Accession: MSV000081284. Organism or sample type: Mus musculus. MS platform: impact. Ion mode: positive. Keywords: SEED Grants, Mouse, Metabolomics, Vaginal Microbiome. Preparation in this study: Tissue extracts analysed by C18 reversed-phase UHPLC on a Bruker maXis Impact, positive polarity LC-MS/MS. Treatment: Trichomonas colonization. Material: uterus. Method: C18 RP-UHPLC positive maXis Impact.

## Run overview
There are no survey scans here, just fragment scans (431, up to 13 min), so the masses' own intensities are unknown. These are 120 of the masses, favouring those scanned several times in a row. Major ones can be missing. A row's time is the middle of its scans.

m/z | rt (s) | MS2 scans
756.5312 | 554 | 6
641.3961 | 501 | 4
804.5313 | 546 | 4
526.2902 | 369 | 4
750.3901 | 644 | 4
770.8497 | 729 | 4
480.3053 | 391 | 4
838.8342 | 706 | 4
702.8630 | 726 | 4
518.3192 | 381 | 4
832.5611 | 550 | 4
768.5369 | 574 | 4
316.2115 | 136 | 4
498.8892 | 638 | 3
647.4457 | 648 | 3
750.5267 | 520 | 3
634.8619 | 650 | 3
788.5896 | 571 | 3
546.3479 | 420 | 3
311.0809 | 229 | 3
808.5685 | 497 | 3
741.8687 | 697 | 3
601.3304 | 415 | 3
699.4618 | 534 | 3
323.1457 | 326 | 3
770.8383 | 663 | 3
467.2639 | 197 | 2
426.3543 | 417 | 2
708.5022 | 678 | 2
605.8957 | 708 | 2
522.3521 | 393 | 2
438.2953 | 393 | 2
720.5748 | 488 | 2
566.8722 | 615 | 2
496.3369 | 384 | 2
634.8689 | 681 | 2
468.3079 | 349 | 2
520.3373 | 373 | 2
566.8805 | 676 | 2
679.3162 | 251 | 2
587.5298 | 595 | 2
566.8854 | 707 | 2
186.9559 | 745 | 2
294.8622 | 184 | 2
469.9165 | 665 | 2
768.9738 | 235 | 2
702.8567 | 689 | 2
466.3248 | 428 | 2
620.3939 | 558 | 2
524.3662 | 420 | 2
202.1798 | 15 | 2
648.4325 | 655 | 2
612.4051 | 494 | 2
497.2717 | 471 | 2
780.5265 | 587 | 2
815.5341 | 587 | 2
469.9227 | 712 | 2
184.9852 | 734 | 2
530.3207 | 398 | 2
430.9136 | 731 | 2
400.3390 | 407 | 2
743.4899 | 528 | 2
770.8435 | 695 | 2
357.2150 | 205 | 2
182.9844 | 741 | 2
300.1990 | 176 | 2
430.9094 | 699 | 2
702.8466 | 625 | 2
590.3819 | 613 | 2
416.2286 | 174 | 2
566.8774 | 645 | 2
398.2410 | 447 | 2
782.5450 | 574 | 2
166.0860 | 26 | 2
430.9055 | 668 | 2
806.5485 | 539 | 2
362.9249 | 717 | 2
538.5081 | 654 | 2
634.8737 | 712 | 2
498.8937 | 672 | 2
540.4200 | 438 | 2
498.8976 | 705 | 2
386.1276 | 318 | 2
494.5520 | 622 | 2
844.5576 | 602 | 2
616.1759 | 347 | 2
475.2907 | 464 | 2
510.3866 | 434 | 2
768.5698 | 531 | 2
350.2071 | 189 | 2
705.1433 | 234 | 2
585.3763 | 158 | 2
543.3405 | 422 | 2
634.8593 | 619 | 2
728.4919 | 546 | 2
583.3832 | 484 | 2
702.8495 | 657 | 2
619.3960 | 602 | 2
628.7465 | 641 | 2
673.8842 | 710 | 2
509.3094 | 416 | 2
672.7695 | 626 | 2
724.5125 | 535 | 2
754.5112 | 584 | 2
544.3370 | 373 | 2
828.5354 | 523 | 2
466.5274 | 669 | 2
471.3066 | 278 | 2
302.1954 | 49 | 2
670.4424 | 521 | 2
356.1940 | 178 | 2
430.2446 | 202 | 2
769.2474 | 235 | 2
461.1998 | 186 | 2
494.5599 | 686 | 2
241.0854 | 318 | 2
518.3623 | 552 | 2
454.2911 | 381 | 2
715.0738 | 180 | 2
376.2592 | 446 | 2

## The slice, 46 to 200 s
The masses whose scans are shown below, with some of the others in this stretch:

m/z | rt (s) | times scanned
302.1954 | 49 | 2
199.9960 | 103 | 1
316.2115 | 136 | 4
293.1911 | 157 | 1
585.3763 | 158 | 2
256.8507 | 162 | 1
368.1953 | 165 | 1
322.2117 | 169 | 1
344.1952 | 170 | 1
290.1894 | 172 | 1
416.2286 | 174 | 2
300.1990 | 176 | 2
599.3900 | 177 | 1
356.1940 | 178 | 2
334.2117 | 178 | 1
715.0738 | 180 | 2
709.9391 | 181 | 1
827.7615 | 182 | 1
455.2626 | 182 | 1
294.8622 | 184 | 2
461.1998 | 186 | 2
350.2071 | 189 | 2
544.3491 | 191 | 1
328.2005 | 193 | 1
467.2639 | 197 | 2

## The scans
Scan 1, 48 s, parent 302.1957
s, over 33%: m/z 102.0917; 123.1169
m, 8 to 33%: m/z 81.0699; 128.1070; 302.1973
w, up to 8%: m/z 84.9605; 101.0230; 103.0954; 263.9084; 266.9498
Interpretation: [M+H]+ of C15H27NO5; best candidate, uncertain: CC1(C)CC(OC(=O)CCC(=O)O)CC(C)(C)N1CCO. This scan alone may not settle the call. Confidence 0.60.
Candidates for C15H27NO5 [M+H]+, with the chance of each:
CC1(C)CC(OC(=O)CCC(=O)O)CC(C)(C)N1CCO: 0.60
CC1(C)CC(O)CC(C)(C)N1CCOC(=O)CCC(=O)O: 0.04
CCON1C(C)(C)CC(OC(=O)CCC(=O)O)CC1(C)C: 0.03
CC(O)N1C(C)(C)CC(OC(=O)CCC(=O)O)CC1(C)C: 0.03
something else: 0.30
Peak formulas, by exact mass:
302.1973 = C15H28NO5+ precursor
128.1070 = C7H14NO+
123.1169 = C9H15+
102.0917 = C5H12NO+
101.0230 = C4H5O3+
81.0699 = C6H9+

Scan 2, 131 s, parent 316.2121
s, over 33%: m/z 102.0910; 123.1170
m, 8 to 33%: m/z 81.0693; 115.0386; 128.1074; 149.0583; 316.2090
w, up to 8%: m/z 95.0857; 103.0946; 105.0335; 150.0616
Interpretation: Ion C16H30NO5+, likely [M+H]+ of C16H29NO5; structure open. Confidence 0.89. Class: Fatty Acyls.
Candidates for C16H29NO5 [M+H]+, with the chance of each:
COC(=O)CCC(=O)OCCN1C(C)(C)CC(O)CC1(C)C: 0.11
CC1(C)CC(OC(=O)CCCC(=O)O)CC(C)(C)N1CCO (in silico): 0.03
COC(=O)CCC(=O)OC1CC(C)(C)N(CCO)C(C)(C)C1 (in silico): 0.03
something else: 0.83
Peak formulas, by exact mass:
316.2090 = C16H30NO5+ precursor
149.0583 = C9H9O2+
128.1074 = C7H14NO+
123.1170 = C9H15+
115.0386 = C5H7O3+
105.0335 = C7H5O+
102.0910 = C5H12NO+
95.0857 = C7H11+
81.0693 = C6H9+

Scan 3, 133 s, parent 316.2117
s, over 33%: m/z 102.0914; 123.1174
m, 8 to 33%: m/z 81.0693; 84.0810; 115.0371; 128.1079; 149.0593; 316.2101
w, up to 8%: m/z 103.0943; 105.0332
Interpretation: Ion C16H30NO5+, likely [M+H]+ of C16H29NO5; structure open. Confidence 0.90.
Candidates for C16H29NO5 [M+H]+, with the chance of each:
COC(=O)CCC(=O)OCCN1C(C)(C)CC(O)CC1(C)C: 0.11
CC1(C)CC(OC(=O)CCCC(=O)O)CC(C)(C)N1CCO (in silico): 0.03
COC(=O)CCC(=O)OC1CC(C)(C)N(CCO)C(C)(C)C1 (in silico): 0.03
something else: 0.83
Peak formulas, by exact mass:
316.2101 = C16H30NO5+ precursor
149.0593 = C9H9O2+
128.1079 = C7H14NO+
123.1174 = C9H15+
115.0371 = C5H7O3+
105.0332 = C7H5O+
102.0914 = C5H12NO+
84.0810 = C5H10N+
81.0693 = C6H9+

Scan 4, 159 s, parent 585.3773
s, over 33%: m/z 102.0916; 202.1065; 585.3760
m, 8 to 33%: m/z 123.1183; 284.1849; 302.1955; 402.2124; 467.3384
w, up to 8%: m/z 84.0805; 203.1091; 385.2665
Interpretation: Ion C30H53N2O9+, likely [M+H]+ of C30H52N2O9; structure open. Confidence 0.72.
Peak formulas, by exact mass:
585.3760 = C30H53N2O9+ precursor
467.3384 = C27H47O6+
402.2124 = C19H32NO8+
385.2665 = C20H37N2O5+
302.1955 = C15H28NO5+
284.1849 = C15H26NO4+
202.1065 = C9H16NO4+
102.0916 = C5H12NO+
84.0805 = C5H10N+

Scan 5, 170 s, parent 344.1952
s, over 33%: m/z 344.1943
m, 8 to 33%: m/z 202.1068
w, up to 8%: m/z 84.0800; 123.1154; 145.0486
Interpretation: Tentative composition C17H27N3NaO3+. Another ion of the same compound would help confirm this. Confidence 0.75.
Peak formulas, by exact mass:
344.1943 = C17H27N3NaO3+ precursor
84.0800 = C5H10N+

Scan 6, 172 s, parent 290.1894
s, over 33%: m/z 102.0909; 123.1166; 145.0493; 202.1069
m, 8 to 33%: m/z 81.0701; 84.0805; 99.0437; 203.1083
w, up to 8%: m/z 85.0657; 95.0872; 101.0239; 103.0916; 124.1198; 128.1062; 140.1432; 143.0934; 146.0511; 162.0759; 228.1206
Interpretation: Small ions: 84.0805 C5H10N+, 81.0701 C6H9+. No formula scored well. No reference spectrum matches.

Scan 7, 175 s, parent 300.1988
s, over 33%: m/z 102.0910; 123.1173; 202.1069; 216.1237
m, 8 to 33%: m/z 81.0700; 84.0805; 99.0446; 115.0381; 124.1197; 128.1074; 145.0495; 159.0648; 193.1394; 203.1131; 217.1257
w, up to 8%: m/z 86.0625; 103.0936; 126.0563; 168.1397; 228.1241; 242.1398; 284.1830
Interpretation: Likely magnesium adduct ion: MgC12H31NO4Na+. Confidence 0.56.

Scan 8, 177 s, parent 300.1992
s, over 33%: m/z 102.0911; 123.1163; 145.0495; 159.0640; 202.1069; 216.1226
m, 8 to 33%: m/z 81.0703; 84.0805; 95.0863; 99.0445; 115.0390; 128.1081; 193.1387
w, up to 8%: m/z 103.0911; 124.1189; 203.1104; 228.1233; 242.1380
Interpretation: Likely magnesium adduct ion: MgC12H31NO4Na+. Confidence 0.56.

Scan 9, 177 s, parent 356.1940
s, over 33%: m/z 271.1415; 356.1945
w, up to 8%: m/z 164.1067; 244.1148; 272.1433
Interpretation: Ion C18H27N3NaO3+, likely [M+Na]+ of C18H27N3O3; structure open. Another ion of the same compound would help confirm this. Confidence 0.85.
Peak formulas, by exact mass:
356.1945 = C18H27N3NaO3+ precursor
164.1067 = C10H14NO+

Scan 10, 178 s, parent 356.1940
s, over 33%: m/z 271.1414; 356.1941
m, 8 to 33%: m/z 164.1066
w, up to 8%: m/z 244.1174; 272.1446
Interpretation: Ion C18H27N3NaO3+, likely [M+Na]+ of C18H27N3O3; structure open. Another ion of the same compound would help confirm this. Confidence 0.85.
Peak formulas, by exact mass:
356.1941 = C18H27N3NaO3+ precursor
164.1066 = C10H14NO+

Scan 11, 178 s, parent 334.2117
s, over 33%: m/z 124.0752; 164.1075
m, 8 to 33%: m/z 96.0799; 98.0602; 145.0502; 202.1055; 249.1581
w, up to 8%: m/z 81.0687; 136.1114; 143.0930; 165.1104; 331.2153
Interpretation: Appears at about the same time as scan 9, and together they fit one molecule, C18H27N3O3, as [M+Na]+ there and [M+H]+ here. That would make the ion C18H28N3O3+.
Candidates for C18H27N3O3 [M+H]+, with the chance of each:
O=C1CCCN1C=CCC(CCN1CCCC1=O)N1CCCC1=O (in silico): 0.07
O=C1CCCN1C1CC(N2CCCC2=O)CC(N2CCCC2=O)C1 (in silico): 0.03
something else: 0.90
Peak formulas, by exact mass:
249.1581 = C14H21N2O2+ loss of C4H7NO
164.1075 = C10H14NO+
136.1114 = C9H14N+
124.0752 = C7H10NO+
98.0602 = C5H8NO+
96.0799 = C6H10N+
81.0687 = C6H9+

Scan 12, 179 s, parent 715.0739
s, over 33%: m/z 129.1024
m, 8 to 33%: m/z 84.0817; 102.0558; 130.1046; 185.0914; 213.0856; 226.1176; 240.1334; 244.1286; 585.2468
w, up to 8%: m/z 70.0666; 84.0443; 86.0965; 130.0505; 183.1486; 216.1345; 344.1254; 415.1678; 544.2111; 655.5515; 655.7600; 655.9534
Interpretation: Small ions: 102.0558 C4H8NO2+, 86.0965 C5H12N+, 84.0817 C5H10N+, 70.0666 C4H8N+. No formula scored well. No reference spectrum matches.

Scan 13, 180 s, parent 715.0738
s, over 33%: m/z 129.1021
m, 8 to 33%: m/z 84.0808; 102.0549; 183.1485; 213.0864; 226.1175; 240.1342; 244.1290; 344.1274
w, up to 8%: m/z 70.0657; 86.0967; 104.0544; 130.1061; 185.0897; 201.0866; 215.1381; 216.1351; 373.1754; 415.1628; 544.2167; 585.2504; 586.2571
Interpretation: Small ions: 102.0549 C4H8NO2+, 86.0967 C5H12N+, 84.0808 C5H10N+, 70.0657 C4H8N+. No formula scored well. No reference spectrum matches.

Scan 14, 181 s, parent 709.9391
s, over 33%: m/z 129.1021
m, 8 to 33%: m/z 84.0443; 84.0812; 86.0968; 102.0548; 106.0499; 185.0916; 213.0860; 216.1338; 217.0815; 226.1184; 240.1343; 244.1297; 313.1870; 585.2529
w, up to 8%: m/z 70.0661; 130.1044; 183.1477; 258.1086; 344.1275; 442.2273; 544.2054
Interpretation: Small ions: 102.0548 C4H8NO2+, 86.0968 C5H12N+, 84.0812 C5H10N+, 70.0661 C4H8N+. No formula scored well. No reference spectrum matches.

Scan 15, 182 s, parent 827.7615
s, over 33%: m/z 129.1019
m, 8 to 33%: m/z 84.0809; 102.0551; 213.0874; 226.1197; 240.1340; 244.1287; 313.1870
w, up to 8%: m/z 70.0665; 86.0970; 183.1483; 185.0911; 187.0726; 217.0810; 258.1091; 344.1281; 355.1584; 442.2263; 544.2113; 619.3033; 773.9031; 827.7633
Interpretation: Small ions: 102.0551 C4H8NO2+, 86.0970 C5H12N+, 84.0809 C5H10N+, 70.0665 C4H8N+. No formula scored well. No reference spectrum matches.

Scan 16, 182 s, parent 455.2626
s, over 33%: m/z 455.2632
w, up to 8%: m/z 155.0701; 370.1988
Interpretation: Tentative composition C22H40NaO8+. This scan alone may not settle the call. Confidence 0.80.
Peak formulas, by exact mass:
455.2632 = C22H40NaO8+ precursor
155.0701 = C8H11O3+

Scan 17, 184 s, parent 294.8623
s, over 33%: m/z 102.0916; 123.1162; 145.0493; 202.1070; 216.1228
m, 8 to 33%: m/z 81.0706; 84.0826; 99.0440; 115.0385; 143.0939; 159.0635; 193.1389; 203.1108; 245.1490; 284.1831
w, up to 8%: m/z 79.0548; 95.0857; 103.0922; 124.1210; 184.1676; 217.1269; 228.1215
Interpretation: Small ions: 81.0706 C6H9+, 79.0548 C6H7+. No formula scored well. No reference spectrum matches.

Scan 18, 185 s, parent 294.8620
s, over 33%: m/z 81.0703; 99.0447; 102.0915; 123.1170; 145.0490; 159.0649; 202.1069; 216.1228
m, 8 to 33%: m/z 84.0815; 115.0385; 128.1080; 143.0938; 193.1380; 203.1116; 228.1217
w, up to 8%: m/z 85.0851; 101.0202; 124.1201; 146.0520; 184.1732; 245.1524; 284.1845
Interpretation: Small ions: 84.0815 C5H10N+, 81.0703 C6H9+. No formula scored well. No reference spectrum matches.

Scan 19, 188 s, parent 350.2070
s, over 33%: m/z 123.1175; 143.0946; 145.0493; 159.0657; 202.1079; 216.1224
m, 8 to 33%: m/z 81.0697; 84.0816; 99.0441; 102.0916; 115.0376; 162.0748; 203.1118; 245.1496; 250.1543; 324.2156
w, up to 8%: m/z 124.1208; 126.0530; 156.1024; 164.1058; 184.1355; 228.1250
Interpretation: Tentative composition C18H28N3O4+. This scan alone may not settle the call. Confidence 0.71.
Candidates for C18H27N3O4 [M+H]+, with the chance of each:
Leu-Ala-Phe, CC(C)CC(N)C(=O)NC(C)C(=O)NC(Cc1ccccc1)C(=O)O: 0.05
Phe-Ala-Ile, CCC(C)C(NC(=O)C(C)NC(=O)C(N)Cc1ccccc1)C(=O)O: 0.05
Phe-Ile-Ala, CCC(C)C(NC(=O)C(N)Cc1ccccc1)C(=O)NC(C)C(=O)O: 0.04
Ala-Phe-Leu, CC(C)CC(NC(=O)C(Cc1ccccc1)NC(=O)C(C)N)C(=O)O: 0.03
Phe-Leu-Ala, CC(C)CC(NC(=O)C(N)Cc1ccccc1)C(=O)NC(C)C(=O)O: 0.03
something else: 0.80
Peak formulas, by exact mass:
250.1543 = C13H20N3O2+
216.1224 = C10H18NO4+
202.1079 = C9H16NO4+
164.1058 = C10H14NO+
162.0748 = C6H12NO4+
159.0657 = C7H11O4+
156.1024 = C8H14NO2+
145.0493 = C6H9O4+
126.0530 = C6H8NO2+
123.1175 = C9H15+
115.0376 = C5H7O3+
102.0916 = C5H12NO+
99.0441 = C5H7O2+
84.0816 = C5H10N+
81.0697 = C6H9+

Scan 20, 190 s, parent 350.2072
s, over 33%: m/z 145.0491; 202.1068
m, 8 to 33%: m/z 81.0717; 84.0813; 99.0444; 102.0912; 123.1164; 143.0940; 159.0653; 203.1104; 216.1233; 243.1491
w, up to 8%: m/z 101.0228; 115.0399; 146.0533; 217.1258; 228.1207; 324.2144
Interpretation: Tentative composition C18H28N3O4+. This scan alone may not settle the call. Confidence 0.71.
Candidates for C18H27N3O4 [M+H]+, with the chance of each:
Leu-Ala-Phe, CC(C)CC(N)C(=O)NC(C)C(=O)NC(Cc1ccccc1)C(=O)O: 0.05
Phe-Ala-Ile, CCC(C)C(NC(=O)C(C)NC(=O)C(N)Cc1ccccc1)C(=O)O: 0.05
Phe-Ile-Ala, CCC(C)C(NC(=O)C(N)Cc1ccccc1)C(=O)NC(C)C(=O)O: 0.04
Ala-Phe-Leu, CC(C)CC(NC(=O)C(Cc1ccccc1)NC(=O)C(C)N)C(=O)O: 0.03
Phe-Leu-Ala, CC(C)CC(NC(=O)C(N)Cc1ccccc1)C(=O)NC(C)C(=O)O: 0.03
something else: 0.80
Peak formulas, by exact mass:
243.1491 = C15H19N2O+
228.1207 = C11H18NO4+
216.1233 = C10H18NO4+
202.1068 = C9H16NO4+
159.0653 = C7H11O4+
145.0491 = C6H9O4+
123.1164 = C9H15+
115.0399 = C5H7O3+
102.0912 = C5H12NO+
101.0228 = C4H5O3+
99.0444 = C5H7O2+
84.0813 = C5H10N+

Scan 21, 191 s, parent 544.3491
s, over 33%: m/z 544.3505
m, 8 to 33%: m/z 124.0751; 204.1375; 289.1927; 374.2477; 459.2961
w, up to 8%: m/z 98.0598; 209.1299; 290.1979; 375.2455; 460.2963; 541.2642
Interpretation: Tentative composition C29H46N5O5+. Confidence 0.60.
Candidates for C29H45N5O5 [M+H]+, with the chance of each:
O=C1CCCN1CCC(CC(CC(CCN1CCCC1=O)N1CCCC1=O)N1CCCC1=O)N1CCCC1=O: 0.31
something else: 0.69
Peak formulas, by exact mass:
544.3505 = C29H46N5O5+ precursor
459.2961 = C25H39N4O4+ loss of C4H7NO
374.2477 = C26H32NO+
209.1299 = C16H17+
204.1375 = C13H18NO+
124.0751 = C7H10NO+
98.0598 = C5H8NO+

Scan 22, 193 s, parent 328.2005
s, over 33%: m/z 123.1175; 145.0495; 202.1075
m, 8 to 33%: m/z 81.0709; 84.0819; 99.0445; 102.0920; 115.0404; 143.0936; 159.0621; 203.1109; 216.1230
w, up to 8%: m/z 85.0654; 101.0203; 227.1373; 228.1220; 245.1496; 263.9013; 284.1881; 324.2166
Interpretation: Small ions: 123.1175 C9H15+, 84.0819 C5H10N+, 81.0709 C6H9+. No formula scored well. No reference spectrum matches.

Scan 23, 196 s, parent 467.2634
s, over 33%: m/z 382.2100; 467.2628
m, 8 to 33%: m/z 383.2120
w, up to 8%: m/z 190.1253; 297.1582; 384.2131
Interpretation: Tentative composition C24H36N4NaO4+. Confidence 0.56.
Candidates for C24H36N4O4 [M+Na]+, with the chance of each:
CCCNC(=O)N(C)CC1Oc2ncc(C3=CCCC3)cc2C(=O)N(C(C)CO)CC1C: 0.07
CC(C)NC(=O)N1CCC(CC(=O)O)C(CCN2CC3CC(C2)c2cccc(=O)n2C3)C1: 0.04
something else: 0.89

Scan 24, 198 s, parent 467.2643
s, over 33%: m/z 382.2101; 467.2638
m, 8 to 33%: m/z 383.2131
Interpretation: Ion C24H36N4NaO4+, likely [M+Na]+ of C24H36N4O4; structure open. This scan alone may not settle the call. Confidence 0.73.
Candidates for C24H36N4O4 [M+Na]+, with the chance of each:
CC(C)NC(=O)N1CCC(CC(=O)O)C(CCN2CC3CC(C2)c2cccc(=O)n2C3)C1: 0.10
CCCNC(=O)N(C)CC1Oc2ncc(C3=CCCC3)cc2C(=O)N(C(C)CO)CC1C: 0.04
something else: 0.86

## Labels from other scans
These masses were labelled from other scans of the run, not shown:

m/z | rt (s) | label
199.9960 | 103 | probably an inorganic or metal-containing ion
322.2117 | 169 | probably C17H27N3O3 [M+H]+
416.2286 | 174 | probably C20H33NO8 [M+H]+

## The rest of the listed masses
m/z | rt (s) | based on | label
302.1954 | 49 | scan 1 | tentatively CC1(C)CC(OC(=O)CCC(=O)O)CC(C)(C)N1CCO, C15H27NO5 [M+H]+, usually a lab contaminant
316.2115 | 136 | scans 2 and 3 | probably C16H29NO5 [M+H]+
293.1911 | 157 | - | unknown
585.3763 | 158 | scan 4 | probably C30H52N2O9 [M+H]+
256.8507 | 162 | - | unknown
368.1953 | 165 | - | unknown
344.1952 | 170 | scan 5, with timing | probably [M+Na]+ of the molecule that gives 322.2117 (C17H27N3O3)
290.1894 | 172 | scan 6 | unknown
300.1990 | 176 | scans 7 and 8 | probably a magnesium adduct ion
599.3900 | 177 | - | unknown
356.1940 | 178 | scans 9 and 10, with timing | probably [M+Na]+ of the molecule that gives 334.2117 (C18H27N3O3)
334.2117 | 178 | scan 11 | probably C18H27N3O3 [M+H]+
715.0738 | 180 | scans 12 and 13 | unknown
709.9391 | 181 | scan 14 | unknown
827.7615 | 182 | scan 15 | unknown
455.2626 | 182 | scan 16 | tentatively C22H40NaO8+
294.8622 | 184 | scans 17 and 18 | unknown
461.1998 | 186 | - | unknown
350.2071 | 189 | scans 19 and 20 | tentatively C18H28N3O4+
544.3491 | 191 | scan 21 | tentatively C29H46N5O5+
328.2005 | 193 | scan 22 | unknown
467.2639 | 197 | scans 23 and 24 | probably C24H36N4O4 [M+Na]+

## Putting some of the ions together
- At 169 s, 2 masses probably come from one molecule, C17H27N3O3: 322.2117 [M+H]+ and 344.1952 [M+Na]+.
- At 178 s, 2 masses probably come from one molecule, C18H27N3O3: 334.2117 [M+H]+ and 356.1940 [M+Na]+.